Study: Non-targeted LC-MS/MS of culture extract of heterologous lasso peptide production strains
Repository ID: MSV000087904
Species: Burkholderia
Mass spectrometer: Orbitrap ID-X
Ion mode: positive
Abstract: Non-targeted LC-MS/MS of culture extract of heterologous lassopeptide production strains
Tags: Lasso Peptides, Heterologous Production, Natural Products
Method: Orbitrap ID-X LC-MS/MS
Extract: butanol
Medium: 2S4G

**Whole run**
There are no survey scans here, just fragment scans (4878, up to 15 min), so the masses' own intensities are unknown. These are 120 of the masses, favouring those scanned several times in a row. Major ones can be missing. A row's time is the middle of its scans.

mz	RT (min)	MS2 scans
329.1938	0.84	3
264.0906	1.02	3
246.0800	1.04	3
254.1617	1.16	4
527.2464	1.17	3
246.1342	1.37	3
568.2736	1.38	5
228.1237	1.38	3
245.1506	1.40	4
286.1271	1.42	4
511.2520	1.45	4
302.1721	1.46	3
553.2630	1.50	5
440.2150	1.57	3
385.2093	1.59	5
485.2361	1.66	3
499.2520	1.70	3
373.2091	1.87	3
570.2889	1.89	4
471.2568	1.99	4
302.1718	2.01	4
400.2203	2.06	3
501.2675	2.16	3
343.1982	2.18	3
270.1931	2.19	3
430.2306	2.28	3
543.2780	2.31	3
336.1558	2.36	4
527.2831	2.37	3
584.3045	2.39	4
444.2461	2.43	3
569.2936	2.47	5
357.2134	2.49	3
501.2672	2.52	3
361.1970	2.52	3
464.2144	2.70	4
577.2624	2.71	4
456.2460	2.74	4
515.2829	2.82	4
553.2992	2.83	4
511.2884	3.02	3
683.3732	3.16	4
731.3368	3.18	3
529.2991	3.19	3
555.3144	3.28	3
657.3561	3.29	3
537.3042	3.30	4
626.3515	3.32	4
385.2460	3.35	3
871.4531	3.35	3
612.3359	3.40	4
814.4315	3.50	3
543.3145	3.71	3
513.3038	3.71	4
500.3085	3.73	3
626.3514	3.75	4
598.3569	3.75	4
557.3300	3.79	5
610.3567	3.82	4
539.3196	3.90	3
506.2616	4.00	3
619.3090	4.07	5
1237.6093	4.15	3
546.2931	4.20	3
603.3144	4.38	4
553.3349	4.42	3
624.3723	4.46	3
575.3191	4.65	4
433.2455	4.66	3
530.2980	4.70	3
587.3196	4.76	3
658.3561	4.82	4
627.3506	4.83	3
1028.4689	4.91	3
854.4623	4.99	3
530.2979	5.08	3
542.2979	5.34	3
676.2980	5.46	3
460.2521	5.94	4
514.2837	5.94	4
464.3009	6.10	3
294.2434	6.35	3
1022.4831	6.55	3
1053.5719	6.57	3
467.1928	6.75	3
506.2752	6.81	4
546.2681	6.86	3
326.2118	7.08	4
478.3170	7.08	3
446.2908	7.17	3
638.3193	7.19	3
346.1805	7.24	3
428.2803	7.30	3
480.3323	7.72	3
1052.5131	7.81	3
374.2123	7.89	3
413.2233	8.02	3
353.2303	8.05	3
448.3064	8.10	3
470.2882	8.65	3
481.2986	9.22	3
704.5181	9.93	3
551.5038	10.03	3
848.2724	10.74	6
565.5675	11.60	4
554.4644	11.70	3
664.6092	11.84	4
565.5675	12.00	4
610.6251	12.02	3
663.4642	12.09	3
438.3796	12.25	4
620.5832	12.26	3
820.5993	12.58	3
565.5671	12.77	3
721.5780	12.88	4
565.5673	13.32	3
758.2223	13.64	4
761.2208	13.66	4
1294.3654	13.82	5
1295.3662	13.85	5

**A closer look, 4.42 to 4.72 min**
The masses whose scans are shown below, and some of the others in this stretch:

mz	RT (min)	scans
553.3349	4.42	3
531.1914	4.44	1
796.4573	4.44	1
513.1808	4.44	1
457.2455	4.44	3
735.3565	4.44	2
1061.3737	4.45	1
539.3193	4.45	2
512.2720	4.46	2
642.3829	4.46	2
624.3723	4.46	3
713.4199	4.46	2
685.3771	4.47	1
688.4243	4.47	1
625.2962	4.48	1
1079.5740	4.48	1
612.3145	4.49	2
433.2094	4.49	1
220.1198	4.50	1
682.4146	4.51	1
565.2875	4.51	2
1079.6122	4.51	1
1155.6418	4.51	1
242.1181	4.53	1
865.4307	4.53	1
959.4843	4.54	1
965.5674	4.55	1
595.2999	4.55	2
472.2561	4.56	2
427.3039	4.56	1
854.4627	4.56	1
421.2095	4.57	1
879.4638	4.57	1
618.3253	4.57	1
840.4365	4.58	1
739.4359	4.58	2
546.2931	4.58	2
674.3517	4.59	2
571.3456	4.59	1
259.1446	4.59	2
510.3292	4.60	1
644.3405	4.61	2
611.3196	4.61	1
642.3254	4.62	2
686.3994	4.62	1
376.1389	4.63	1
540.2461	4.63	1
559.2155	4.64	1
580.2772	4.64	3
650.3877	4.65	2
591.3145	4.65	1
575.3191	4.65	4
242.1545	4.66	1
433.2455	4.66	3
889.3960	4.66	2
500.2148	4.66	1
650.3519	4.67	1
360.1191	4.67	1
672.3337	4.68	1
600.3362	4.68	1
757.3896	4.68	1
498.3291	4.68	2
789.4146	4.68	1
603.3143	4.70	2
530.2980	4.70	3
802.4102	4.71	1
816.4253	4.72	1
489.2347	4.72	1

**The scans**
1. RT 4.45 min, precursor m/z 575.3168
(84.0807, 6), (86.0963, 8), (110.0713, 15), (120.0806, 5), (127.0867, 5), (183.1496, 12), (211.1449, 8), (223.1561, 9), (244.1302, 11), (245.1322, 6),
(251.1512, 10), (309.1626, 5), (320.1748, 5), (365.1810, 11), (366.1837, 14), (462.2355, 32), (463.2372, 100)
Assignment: By mass alone: 127.0867 C6H11N2O+, 120.0806 C8H10N+, 110.0713 C5H8N3+, 86.0963 C5H12N+, 84.0807 C5H10N+. Often a marker: 110.0713 (histidine immonium); isomers are possible.

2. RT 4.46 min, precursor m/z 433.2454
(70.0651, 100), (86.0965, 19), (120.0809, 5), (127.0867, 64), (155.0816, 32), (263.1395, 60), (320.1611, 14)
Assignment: Likely formula C22H32N4O5 ([M+H]+, ion C22H33N4O5+). Class: Polypeptides.
Peak formulas, by exact mass: 70.0651 C4H8N+ | 86.0965 C5H12N+ | 120.0809 C8H10N+ | 127.0867 C6H11N2O+ | 155.0816 C7H11N2O2+ | 263.1395 C14H19N2O3+ loss of C8H14N2O2 | 320.1611 C16H22N3O4+ loss of C6H11NO

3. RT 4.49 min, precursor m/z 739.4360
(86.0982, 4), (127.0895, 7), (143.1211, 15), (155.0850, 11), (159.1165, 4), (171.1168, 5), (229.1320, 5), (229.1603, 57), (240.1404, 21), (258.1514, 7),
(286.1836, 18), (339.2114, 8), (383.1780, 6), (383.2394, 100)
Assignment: Best ion formula, uncertain: C34H59N8O10+. This ion alone may not settle the call.
Peak formulas, by exact mass: 155.0850 C12H11+ | 159.1165 C12H15+ | 171.1168 C13H15+ | 286.1836 C7H24N7O5+

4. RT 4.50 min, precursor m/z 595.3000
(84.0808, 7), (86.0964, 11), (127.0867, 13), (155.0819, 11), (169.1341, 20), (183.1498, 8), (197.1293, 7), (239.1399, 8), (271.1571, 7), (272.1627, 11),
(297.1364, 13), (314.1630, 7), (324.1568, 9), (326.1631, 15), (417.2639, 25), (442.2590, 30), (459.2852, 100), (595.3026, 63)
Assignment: By mass alone: 169.1341 C9H17N2O+, 155.0819 C7H11N2O2+, 127.0867 C6H11N2O+, 86.0964 C5H12N+, 84.0808 C5H10N+. Ranked ion formulas (unconfirmed): C31H44N2NaO8+, score 0.24.

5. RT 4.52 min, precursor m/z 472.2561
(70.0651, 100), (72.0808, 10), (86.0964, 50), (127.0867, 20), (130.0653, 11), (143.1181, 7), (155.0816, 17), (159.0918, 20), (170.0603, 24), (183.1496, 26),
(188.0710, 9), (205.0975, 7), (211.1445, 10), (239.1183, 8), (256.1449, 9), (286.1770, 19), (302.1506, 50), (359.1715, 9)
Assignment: Likely formula C24H33N5O5 ([M+H]+, ion C24H34N5O5+). Class: Polypeptides.
Peak formulas, by exact mass: 70.0651 C4H8N+ | 72.0808 C4H10N+ | 86.0964 C5H12N+ | 127.0867 C6H11N2O+ | 130.0653 C9H8N+ | 143.1181 C7H15N2O+ | 155.0816 C7H11N2O2+ | 159.0918 C10H11N2+ | 170.0603 C11H8NO+ | 183.1496 C10H19N2O+ | 188.0710 C11H10NO2+ | 205.0975 C11H13N2O2+ | 211.1445 C11H19N2O2+ | 239.1183 C15H15N2O+ | 256.1449 C15H18N3O+ | 286.1770 C13H24N3O4+ loss of C11H10N2O | 302.1506 C16H20N3O3+ loss of C8H14N2O2 | 359.1715 C18H23N4O4+ loss of C6H11NO
Ranked candidates for C24H33N5O5 [M+H]+: CC(C)CC(N)C(=O)NCC(=O)N1CCCC1C(=O)NC(Cc1c[nH]c2ccccc12)C(=O)O (in silico): 17% | CCC(C)C(N)C(=O)NCC(=O)N1CCCC1C(=O)NC(Cc1c[nH]c2ccccc12)C(=O)O (in silico): 3% | other: 80%

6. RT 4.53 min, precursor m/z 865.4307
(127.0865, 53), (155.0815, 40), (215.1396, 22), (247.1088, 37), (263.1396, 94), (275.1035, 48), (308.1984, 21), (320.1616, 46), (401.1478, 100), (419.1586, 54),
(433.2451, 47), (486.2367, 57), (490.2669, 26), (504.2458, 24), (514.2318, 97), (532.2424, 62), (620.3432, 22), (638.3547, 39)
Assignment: By mass alone: 155.0815 C7H11N2O2+, 127.0865 C6H11N2O+.

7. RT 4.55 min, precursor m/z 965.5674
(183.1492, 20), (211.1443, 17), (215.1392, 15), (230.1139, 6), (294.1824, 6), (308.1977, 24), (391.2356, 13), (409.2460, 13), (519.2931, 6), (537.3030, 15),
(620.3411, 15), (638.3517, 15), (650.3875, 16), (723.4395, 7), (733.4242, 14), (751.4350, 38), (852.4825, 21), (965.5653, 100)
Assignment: Likely formula C45H76N10O13 ([M+H]+, ion C45H77N10O13+). Class: Polypeptides.
Peak formulas, by exact mass: 183.1492 C10H19N2O+ | 211.1443 C11H19N2O2+ | 215.1392 C10H19N2O3+ | 230.1139 C9H16N3O4+ | 294.1824 C15H24N3O3+ | 308.1977 C16H26N3O3+ | 852.4825 C39H66N9O12+ loss of C6H11NO | 965.5653 precursor
Ranked candidates for C45H76N10O13 [M+H]+: CCC(C)C(N)C(=O)N1CCCC1C(=O)N1CCCC1C(=O)NC(CC(C)C)C(=O)NC(C(=O)NC(CCC(N)=O)C(=O)NC(C(=O)N1CCCC1C(=O)NC(C(=O)O)C(C)C)C(C)O)C(C)O: 51% | other: 49%

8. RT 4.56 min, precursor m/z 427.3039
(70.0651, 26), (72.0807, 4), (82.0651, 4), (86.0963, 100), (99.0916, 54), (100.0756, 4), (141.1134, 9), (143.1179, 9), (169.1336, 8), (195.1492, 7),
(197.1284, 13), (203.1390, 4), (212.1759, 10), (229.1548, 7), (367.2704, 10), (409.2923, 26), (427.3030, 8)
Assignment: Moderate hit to leupeptin, CC(=O)NC(CC(C)C)C(=O)NC(CC(C)C)C(=O)NC(C=O)CCCN=C(N)N; C20H38N6O4 as [M+H]+. The formula is firmer than the structure.
Peak formulas, by exact mass: 70.0651 C4H8N+ | 82.0651 C5H8N+ | 86.0963 C5H12N+ | 99.0916 C5H11N2+ | 100.0756 C5H10NO+ | 141.1134 C6H13N4+ | 195.1492 C11H19N2O+ | 212.1759 C11H22N3O+ | 367.2704 C19H35N4O3+ loss of CH4N2O | 409.2923 C20H37N6O3+ loss of H2O | 427.3030 precursor

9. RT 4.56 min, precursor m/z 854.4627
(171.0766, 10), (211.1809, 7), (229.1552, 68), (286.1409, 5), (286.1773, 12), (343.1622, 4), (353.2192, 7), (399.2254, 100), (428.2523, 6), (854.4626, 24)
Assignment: Likely formula C38H63N9O13 ([M+H]+, ion C38H64N9O13+).
Peak formulas, by exact mass: 171.0766 C7H11N2O3+ | 211.1809 C12H23N2O+ | 229.1552 C11H21N2O3+ | 854.4626 precursor

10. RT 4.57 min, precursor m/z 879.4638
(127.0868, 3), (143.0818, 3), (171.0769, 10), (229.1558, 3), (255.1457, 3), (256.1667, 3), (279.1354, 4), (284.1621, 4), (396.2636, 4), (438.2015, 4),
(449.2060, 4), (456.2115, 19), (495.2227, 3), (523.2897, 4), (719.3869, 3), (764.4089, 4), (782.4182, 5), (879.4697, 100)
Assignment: By mass alone: 171.0769 C7H11N2O3+, 143.0818 C6H11N2O2+, 127.0868 C6H11N2O+.

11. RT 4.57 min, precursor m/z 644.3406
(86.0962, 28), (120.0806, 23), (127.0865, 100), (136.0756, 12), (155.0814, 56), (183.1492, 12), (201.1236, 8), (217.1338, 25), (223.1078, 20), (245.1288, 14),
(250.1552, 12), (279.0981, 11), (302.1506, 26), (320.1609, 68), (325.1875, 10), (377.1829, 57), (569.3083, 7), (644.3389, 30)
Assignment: Best ion formula, uncertain: C31H46N7O8+. This ion alone may not settle the call.
Peak formulas, by exact mass: 86.0962 C5H12N+ | 120.0806 C8H10N+ | 127.0865 C6H11N2O+ | 136.0756 C8H10NO+ | 155.0814 C7H11N2O2+ | 183.1492 C10H19N2O+ | 201.1236 C9H17N2O3+ | 217.1338 C13H17N2O+ | 223.1078 C11H15N2O3+ | 245.1288 C14H17N2O2+ | 250.1552 C13H20N3O2+ | 302.1506 C16H20N3O3+ | 325.1875 C15H25N4O4+ | 377.1829 C18H25N4O5+ | 569.3083 C29H41N6O6+ loss of C2H5NO2 | 644.3389 precursor

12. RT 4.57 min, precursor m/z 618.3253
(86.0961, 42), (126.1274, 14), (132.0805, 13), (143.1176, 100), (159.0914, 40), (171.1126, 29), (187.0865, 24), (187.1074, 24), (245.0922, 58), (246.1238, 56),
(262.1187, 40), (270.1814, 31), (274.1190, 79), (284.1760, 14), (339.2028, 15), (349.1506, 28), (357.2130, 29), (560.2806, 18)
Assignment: Likely formula C29H43N7O8 ([M+H]+, ion C29H44N7O8+). Class: Polypeptides.
Peak formulas, by exact mass: 86.0961 C5H12N+ | 126.1274 C8H16N+ | 132.0805 C9H10N+ | 143.1176 C7H15N2O+ | 159.0914 C10H11N2+ | 171.1126 C8H15N2O2+ | 187.0865 C11H11N2O+ | 187.1074 C8H15N2O3+ | 245.0922 C13H13N2O3+ | 246.1238 C13H16N3O2+ | 262.1187 C13H16N3O3+ | 270.1814 C13H24N3O3+ | 274.1190 C14H16N3O3+ | 284.1760 C17H22N3O+ | 349.1506 C16H21N4O5+ | 357.2130 C16H29N4O5+ | 560.2806 C26H38N7O7+ loss of C3H6O

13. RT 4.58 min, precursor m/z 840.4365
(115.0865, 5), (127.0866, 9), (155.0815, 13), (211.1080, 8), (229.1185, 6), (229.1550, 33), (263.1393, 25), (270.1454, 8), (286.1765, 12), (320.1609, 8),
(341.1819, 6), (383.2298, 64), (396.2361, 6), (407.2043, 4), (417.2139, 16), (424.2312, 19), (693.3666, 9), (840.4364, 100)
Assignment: By mass alone: 155.0815 C7H11N2O2+, 127.0866 C6H11N2O+, 115.0865 C5H11N2O+.

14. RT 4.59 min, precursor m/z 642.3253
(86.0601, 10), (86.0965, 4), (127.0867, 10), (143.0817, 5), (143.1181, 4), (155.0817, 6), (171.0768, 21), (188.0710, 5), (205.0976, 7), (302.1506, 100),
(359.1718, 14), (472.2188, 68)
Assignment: By mass alone: 171.0768 C7H11N2O3+, 155.0817 C7H11N2O2+, 127.0867 C6H11N2O+, 86.0601 C4H8NO+.

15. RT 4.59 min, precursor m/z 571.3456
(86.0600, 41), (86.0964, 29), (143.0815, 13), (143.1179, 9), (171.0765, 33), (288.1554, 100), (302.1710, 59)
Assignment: Likely formula C26H46N6O8 ([M+H]+, ion C26H47N6O8+). Class: Carboxylic acids and derivatives.
Peak formulas, by exact mass: 86.0600 C4H8NO+ | 86.0964 C5H12N+ | 143.0815 C6H11N2O2+ | 143.1179 C7H15N2O+ | 171.0765 C7H11N2O3+ | 288.1554 C12H22N3O5+ | 302.1710 C13H24N3O5+

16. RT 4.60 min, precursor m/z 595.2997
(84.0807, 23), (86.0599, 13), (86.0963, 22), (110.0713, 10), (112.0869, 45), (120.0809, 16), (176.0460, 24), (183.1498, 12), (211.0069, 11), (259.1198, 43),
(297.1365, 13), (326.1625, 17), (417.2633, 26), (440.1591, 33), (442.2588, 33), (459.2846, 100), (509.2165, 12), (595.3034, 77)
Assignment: By mass alone: 120.0809 C8H10N+, 112.0869 C5H10N3+, 110.0713 C5H8N3+, 86.0963 C5H12N+, 86.0599 C4H8NO+, 84.0807 C5H10N+. Often a marker: 120.0809 (phenylalanine immonium), 86.0963 (leucine or isoleucine immonium), 84.0807 (lysine or pipecolate immonium); isomers are possible.

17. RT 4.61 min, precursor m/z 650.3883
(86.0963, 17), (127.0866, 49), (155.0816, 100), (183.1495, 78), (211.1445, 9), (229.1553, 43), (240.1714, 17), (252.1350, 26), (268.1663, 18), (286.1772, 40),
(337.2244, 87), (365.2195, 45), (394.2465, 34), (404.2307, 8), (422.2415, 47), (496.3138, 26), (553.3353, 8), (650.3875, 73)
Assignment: Likely formula C31H51N7O8 ([M+H]+, ion C31H52N7O8+). Class: Polypeptides.
Peak formulas, by exact mass: 86.0963 C5H12N+ | 127.0866 C6H11N2O+ | 155.0816 C7H11N2O2+ | 183.1495 C10H19N2O+ | 211.1445 C11H19N2O2+ | 229.1553 C11H21N2O3+ | 240.1714 C12H22N3O2+ | 252.1350 C12H18N3O3+ | 268.1663 C13H22N3O3+ | 337.2244 C17H29N4O3+ | 365.2195 C18H29N4O4+ | 496.3138 C24H42N5O6+ loss of C7H10N2O2 | 553.3353 C26H45N6O7+ loss of C5H7NO | 650.3875 precursor

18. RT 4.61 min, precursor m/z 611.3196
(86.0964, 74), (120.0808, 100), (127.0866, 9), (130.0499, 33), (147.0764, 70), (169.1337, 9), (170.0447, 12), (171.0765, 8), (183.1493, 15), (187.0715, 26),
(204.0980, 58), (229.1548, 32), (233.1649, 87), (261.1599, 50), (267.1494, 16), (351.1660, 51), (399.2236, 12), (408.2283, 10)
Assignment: Likely formula C31H42N6O7 ([M+H]+, ion C31H43N6O7+). Class: Polypeptides.
Peak formulas, by exact mass: 86.0964 C5H12N+ | 120.0808 C8H10N+ | 127.0866 C6H11N2O+ | 130.0499 C5H8NO3+ | 147.0764 C5H11N2O3+ | 169.1337 C9H17N2O+ | 170.0447 C7H8NO4+ | 171.0765 C7H11N2O3+ | 183.1493 C10H19N2O+ | 187.0715 C7H11N2O4+ | 204.0980 C7H14N3O4+ | 229.1548 C11H21N2O3+ | 233.1649 C14H21N2O+ | 261.1599 C15H21N2O2+ | 267.1494 C17H19N2O+ | 351.1660 C16H23N4O5+ | 399.2236 C18H31N4O6+ | 408.2283 C24H30N3O3+

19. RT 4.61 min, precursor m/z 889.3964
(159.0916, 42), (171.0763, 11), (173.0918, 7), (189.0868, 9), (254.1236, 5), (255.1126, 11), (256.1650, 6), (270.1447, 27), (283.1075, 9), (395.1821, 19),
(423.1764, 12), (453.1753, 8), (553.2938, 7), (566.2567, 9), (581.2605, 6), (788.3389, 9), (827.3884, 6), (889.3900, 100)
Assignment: By mass alone: 173.0918 C7H13N2O3+, 171.0763 C7H11N2O3+, 159.0916 C10H11N2+. Often a marker: 159.0916 (tryptophan immonium); isomers are possible.

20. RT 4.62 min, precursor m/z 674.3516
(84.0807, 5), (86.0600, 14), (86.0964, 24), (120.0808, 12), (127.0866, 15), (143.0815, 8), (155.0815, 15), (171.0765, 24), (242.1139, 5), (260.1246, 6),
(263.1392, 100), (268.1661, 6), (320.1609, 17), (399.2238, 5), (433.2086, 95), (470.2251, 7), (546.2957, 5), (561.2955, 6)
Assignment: Likely formula C32H47N7O9 ([M+H]+, ion C32H48N7O9+).
Peak formulas, by exact mass: 84.0807 C5H10N+ | 86.0600 C4H8NO+ | 86.0964 C5H12N+ | 120.0808 C8H10N+ | 127.0866 C6H11N2O+ | 143.0815 C6H11N2O2+ | 155.0815 C7H11N2O2+ | 171.0765 C7H11N2O3+ | 242.1139 C10H16N3O4+ | 263.1392 C14H19N2O3+ | 268.1661 C13H22N3O3+ | 399.2238 C18H31N4O6+ | 433.2086 C21H29N4O6+ | 470.2251 C20H32N5O8+

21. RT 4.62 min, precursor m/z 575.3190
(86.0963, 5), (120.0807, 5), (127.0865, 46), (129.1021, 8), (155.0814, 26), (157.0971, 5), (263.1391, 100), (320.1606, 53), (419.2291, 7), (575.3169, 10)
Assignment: Likely formula C28H42N6O7 ([M+H]+, ion C28H43N6O7+).
Peak formulas, by exact mass: 86.0963 C5H12N+ | 120.0807 C8H10N+ | 127.0865 C6H11N2O+ | 129.1021 C6H13N2O+ | 155.0814 C7H11N2O2+ | 157.0971 C7H13N2O2+ | 263.1391 C14H19N2O3+ | 320.1606 C16H22N3O4+ | 419.2291 C21H31N4O5+ loss of C7H12N2O2 | 575.3169 precursor
Ranked candidates for C28H42N6O7 [M+H]+: CC(C)C(NC(=O)CN)C(=O)NC(C(=O)NCC(=O)N1CCCC1C(=O)NC(Cc1ccccc1)C(=O)O)C(C)C (in silico): 13% | CC(C)C(N)C(=O)NCC(=O)NC(C(=O)NCC(=O)N1CCCC1C(=O)NC(Cc1ccccc1)C(=O)O)C(C)C (in silico): 4% | other: 83%

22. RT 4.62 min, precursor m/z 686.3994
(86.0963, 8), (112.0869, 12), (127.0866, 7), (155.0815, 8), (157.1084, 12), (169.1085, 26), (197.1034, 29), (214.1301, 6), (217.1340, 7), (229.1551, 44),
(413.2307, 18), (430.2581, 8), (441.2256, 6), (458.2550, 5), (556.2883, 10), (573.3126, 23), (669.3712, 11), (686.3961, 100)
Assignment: [M+H]+ of C33H51N9O7; a weak lead is CCC(C)C(NC(=O)C1CCCN1C(=O)C(Cc1ccccc1)NC(=O)C1CCCN1C(=O)CNC(=O)C(N)CCCNC(=N)N)C(=O)O or something close to it. Class: Polypeptides.
Peak formulas, by exact mass: 86.0963 C5H12N+ | 112.0869 C5H10N3+ | 127.0866 C6H11N2O+ | 155.0815 C7H11N2O2+ | 157.1084 C6H13N4O+ | 169.1085 C7H13N4O+ | 197.1034 C8H13N4O2+ | 214.1301 C8H16N5O2+ | 217.1340 C13H17N2O+ | 229.1551 C11H21N2O3+ | 458.2550 C26H36NO6+ | 556.2883 C27H38N7O6+ loss of C6H14N2O | 573.3126 C27H41N8O6+ loss of C6H11NO | 669.3712 C33H49N8O7+ loss of NH3 | 686.3961 precursor

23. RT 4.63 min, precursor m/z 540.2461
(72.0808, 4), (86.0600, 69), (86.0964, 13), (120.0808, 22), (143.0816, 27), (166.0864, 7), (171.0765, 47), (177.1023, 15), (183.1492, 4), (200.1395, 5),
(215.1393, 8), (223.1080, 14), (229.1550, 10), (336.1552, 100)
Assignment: Likely formula C27H33N5O7 ([M+H]+, ion C27H34N5O7+).
Peak formulas, by exact mass: 72.0808 C4H10N+ | 86.0600 C4H8NO+ | 86.0964 C5H12N+ | 120.0808 C8H10N+ | 143.0816 C6H11N2O2+ | 166.0864 C9H12NO2+ | 171.0765 C7H11N2O3+ | 177.1023 C10H13N2O+ | 183.1492 C10H19N2O+ | 200.1395 C9H18N3O2+ | 215.1393 C10H19N2O3+ | 223.1080 C11H15N2O3+ | 229.1550 C11H21N2O3+ | 336.1552 C16H22N3O5+

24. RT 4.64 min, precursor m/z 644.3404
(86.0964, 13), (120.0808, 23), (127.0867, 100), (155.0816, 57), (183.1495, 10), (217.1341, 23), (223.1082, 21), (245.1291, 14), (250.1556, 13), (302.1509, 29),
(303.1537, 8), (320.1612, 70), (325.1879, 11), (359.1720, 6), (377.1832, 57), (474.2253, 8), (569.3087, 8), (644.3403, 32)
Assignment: Composition C31H46N7O8+; not identified further. This ion alone may not settle the call.
Peak formulas, by exact mass: 86.0964 C5H12N+ | 120.0808 C8H10N+ | 127.0867 C6H11N2O+ | 155.0816 C7H11N2O2+ | 183.1495 C10H19N2O+ | 217.1341 C13H17N2O+ | 223.1082 C11H15N2O3+ | 245.1291 C14H17N2O2+ | 250.1556 C13H20N3O2+ | 302.1509 C16H20N3O3+ | 325.1879 C15H25N4O4+ | 359.1720 C18H23N4O4+ | 377.1832 C18H25N4O5+ | 569.3087 C29H41N6O6+ loss of C2H5NO2 | 644.3403 precursor

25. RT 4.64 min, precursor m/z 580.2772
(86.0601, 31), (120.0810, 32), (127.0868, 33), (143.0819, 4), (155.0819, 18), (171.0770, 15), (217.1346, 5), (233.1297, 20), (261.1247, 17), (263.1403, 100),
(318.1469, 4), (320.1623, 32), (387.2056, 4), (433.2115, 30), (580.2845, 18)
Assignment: Likely formula C30H37N5O7 ([M+H]+, ion C30H38N5O7+). Class: Carboxylic acids and derivatives.
Peak formulas, by exact mass: 86.0601 C4H8NO+ | 120.0810 C8H10N+ | 127.0868 C6H11N2O+ | 143.0819 C6H11N2O2+ | 155.0819 C7H11N2O2+ | 171.0770 C7H11N2O3+ | 217.1346 C13H17N2O+ | 263.1403 C14H19N2O3+ | 433.2115 C26H29N2O4+ loss of C4H9N3O3
Ranked candidates for C30H37N5O7 [M+H]+: NC(Cc1ccccc1)C(=O)N1CC(O)CC1C(=O)NCC(=O)N1CCCC1C(=O)NC(Cc1ccccc1)C(=O)O (in silico): 20% | NC(Cc1ccccc1)C(=O)N1CCC(O)C1C(=O)NCC(=O)N1CCCC1C(=O)NC(Cc1ccccc1)C(=O)O (in silico): 3% | other: 77%

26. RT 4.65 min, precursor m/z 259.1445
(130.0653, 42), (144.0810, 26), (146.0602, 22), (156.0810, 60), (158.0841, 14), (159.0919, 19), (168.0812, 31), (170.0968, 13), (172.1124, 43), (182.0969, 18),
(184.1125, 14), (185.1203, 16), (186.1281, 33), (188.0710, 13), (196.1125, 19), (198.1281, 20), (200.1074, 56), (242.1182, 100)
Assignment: Composition C15H19N2O2+; not identified further.
Peak formulas, by exact mass: 130.0653 C9H8N+ loss of C6H11NO2 | 144.0810 C10H10N+ loss of C5H9NO2 | 146.0602 C9H8NO+ loss of C6H11NO | 156.0810 C11H10N+ loss of C4H9NO2 | 159.0919 C10H11N2+ loss of C5H8O2 | 168.0812 C12H10N+ loss of C3H9NO2 | 170.0968 C12H12N+ loss of C3H7NO2 | 172.1124 C12H14N+ loss of C3H5NO2 | 182.0969 C13H12N+ loss of C2H7NO2 | 184.1125 C13H14N+ loss of C2H5NO2 | 185.1203 C13H15N+• | 186.1281 C13H16N+ loss of C2H3NO2 | 188.0710 C11H10NO2+ loss of C4H9N | 196.1125 C14H14N+ loss of CH5NO2 | 198.1281 C14H16N+ loss of CH3NO2 | 200.1074 C13H14NO+ loss of C2H5NO | 242.1182 C15H16NO2+ loss of NH3

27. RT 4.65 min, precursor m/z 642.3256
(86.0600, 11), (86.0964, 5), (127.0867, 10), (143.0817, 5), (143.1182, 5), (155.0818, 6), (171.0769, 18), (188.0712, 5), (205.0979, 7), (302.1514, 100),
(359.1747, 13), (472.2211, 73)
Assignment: By mass alone: 171.0769 C7H11N2O3+, 155.0818 C7H11N2O2+, 143.0817 C6H11N2O2+, 127.0867 C6H11N2O+, 86.0600 C4H8NO+.

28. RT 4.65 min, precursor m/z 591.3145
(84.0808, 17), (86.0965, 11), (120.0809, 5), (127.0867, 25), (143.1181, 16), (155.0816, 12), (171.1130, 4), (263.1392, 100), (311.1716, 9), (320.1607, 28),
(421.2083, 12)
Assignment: Likely formula C28H42N6O8 ([M+H]+, ion C28H43N6O8+). Class: Polypeptides.
Peak formulas, by exact mass: 84.0808 C5H10N+ | 86.0965 C5H12N+ | 120.0809 C8H10N+ | 127.0867 C6H11N2O+ | 143.1181 C7H15N2O+ | 155.0816 C7H11N2O2+ | 171.1130 C8H15N2O2+ | 263.1392 C14H19N2O3+ | 311.1716 C14H23N4O4+ | 320.1607 C16H22N3O4+ | 421.2083 C20H29N4O6+ loss of C8H14N2O2

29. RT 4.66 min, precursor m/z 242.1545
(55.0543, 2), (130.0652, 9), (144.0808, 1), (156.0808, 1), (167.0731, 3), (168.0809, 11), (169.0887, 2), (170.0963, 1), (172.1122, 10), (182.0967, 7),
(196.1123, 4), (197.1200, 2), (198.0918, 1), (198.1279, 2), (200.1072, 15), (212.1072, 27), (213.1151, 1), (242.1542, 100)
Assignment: Composition C16H20NO+; not identified further.
Peak formulas, by exact mass: 55.0543 C4H7+ loss of C12H13NO | 130.0652 C9H8N+ loss of C7H12O | 144.0808 C10H10N+ loss of C6H10O | 156.0808 C11H10N+ loss of C5H10O | 167.0731 C12H9N+• | 168.0809 C12H10N+ loss of C4H10O | 170.0963 C12H12N+ loss of C4H8O | 172.1122 C12H14N+ loss of C4H6O | 182.0967 C13H12N+ loss of C3H8O | 196.1123 C14H14N+ loss of C2H6O | 198.0918 C13H12NO+ loss of C3H8 | 198.1279 C14H16N+ loss of C2H4O | 200.1072 C13H14NO+ loss of C3H6 | 212.1072 C14H14NO+ loss of C2H6 | 242.1542 precursor

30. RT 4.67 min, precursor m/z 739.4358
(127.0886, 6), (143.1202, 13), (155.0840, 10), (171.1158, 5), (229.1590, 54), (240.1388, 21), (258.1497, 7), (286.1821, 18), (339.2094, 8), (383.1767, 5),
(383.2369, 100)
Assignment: Best ion formula, uncertain: C34H59N8O10+. This ion alone may not settle the call.
Peak formulas, by exact mass: 229.1590 C16H21O+ | 240.1388 C16H18NO+ | 258.1497 C16H20NO2+ | 339.2094 C10H27N8O5+

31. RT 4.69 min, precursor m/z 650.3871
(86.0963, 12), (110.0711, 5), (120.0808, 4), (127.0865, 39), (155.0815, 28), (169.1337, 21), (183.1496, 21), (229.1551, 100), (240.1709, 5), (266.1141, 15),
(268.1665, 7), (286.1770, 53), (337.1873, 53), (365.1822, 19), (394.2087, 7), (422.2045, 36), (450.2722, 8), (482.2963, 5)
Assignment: Likely formula C31H51N7O8 ([M+H]+, ion C31H52N7O8+). Class: Polypeptides. A better scan would help confirm this.
Peak formulas, by exact mass: 86.0963 C5H12N+ | 110.0711 C5H8N3+ | 120.0808 C8H10N+ | 127.0865 C6H11N2O+ | 155.0815 C7H11N2O2+ | 169.1337 C9H17N2O+ | 183.1496 C10H19N2O+ | 229.1551 C11H21N2O3+ | 240.1709 C12H22N3O2+ | 268.1665 C13H22N3O3+ | 365.1822 C17H25N4O5+ | 394.2087 C18H28N5O5+ | 422.2045 C19H28N5O6+ | 450.2722 C22H36N5O5+ | 482.2963 C23H40N5O6+ loss of C8H12N2O2

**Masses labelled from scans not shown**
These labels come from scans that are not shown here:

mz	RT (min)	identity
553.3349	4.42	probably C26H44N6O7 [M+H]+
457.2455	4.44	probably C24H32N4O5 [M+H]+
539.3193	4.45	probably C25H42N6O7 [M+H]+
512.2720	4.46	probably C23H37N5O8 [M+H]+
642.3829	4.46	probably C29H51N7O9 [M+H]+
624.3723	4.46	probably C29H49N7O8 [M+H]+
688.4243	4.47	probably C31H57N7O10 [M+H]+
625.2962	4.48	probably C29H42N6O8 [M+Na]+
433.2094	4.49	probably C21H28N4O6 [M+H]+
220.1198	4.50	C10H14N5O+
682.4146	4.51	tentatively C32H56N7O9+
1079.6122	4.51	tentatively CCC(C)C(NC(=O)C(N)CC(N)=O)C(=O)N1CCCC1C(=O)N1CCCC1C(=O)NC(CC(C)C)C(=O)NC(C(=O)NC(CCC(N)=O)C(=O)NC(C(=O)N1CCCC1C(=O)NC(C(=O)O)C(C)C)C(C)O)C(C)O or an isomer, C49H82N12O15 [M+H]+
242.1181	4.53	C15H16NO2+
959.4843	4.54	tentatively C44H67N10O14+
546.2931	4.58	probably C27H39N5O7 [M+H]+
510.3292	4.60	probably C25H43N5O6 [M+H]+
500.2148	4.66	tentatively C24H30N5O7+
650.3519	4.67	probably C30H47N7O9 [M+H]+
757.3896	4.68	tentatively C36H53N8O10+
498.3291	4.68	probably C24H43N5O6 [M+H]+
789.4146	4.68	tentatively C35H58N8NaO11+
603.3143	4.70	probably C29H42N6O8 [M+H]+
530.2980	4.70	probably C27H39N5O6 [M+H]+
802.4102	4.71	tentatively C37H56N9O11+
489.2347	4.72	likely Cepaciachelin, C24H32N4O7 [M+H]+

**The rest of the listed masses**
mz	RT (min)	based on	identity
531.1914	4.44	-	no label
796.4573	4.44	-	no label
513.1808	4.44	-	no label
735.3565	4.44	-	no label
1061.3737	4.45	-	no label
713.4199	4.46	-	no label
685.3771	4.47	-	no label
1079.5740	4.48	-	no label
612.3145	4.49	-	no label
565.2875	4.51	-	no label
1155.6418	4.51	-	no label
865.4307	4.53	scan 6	no label
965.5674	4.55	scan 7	probably C45H76N10O13 [M+H]+
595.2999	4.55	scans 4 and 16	no label
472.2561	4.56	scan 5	probably C24H33N5O5 [M+H]+
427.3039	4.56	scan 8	tentatively leupeptin or an isomer, C20H38N6O4 [M+H]+
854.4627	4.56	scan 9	probably C38H63N9O13 [M+H]+
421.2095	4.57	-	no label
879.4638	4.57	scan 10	no label
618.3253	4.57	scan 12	probably C29H43N7O8 [M+H]+
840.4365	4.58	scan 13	no label
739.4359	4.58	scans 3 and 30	tentatively C34H59N8O10+
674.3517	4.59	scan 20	probably C32H47N7O9 [M+H]+
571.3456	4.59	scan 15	probably C26H46N6O8 [M+H]+
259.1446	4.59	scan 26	C15H19N2O2+
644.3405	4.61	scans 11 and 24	tentatively C31H46N7O8+
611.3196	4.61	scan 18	probably C31H42N6O7 [M+H]+
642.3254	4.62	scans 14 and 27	no label
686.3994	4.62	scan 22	tentatively CCC(C)C(NC(=O)C1CCCN1C(=O)C(Cc1ccccc1)NC(=O)C1CCCN1C(=O)CNC(=O)C(N)CCCNC(=N)N)C(=O)O or an isomer, C33H51N9O7 [M+H]+
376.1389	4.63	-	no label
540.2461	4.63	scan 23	probably C27H33N5O7 [M+H]+
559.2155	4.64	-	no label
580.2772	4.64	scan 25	probably C30H37N5O7 [M+H]+
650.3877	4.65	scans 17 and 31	probably C31H51N7O8 [M+H]+
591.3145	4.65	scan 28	probably C28H42N6O8 [M+H]+
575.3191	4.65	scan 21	probably C28H42N6O7 [M+H]+
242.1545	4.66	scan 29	C16H20NO+
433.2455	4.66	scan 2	probably C22H32N4O5 [M+H]+
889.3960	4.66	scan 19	no label
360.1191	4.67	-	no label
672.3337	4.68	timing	probably [M+Na]+ of the molecule that gives 650.3519 (C30H47N7O9)
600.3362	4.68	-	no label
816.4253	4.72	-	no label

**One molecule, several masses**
- At 4.67 min, 2 masses probably come from one molecule, C30H47N7O9: 650.3519 [M+H]+ and 672.3337 [M+Na]+.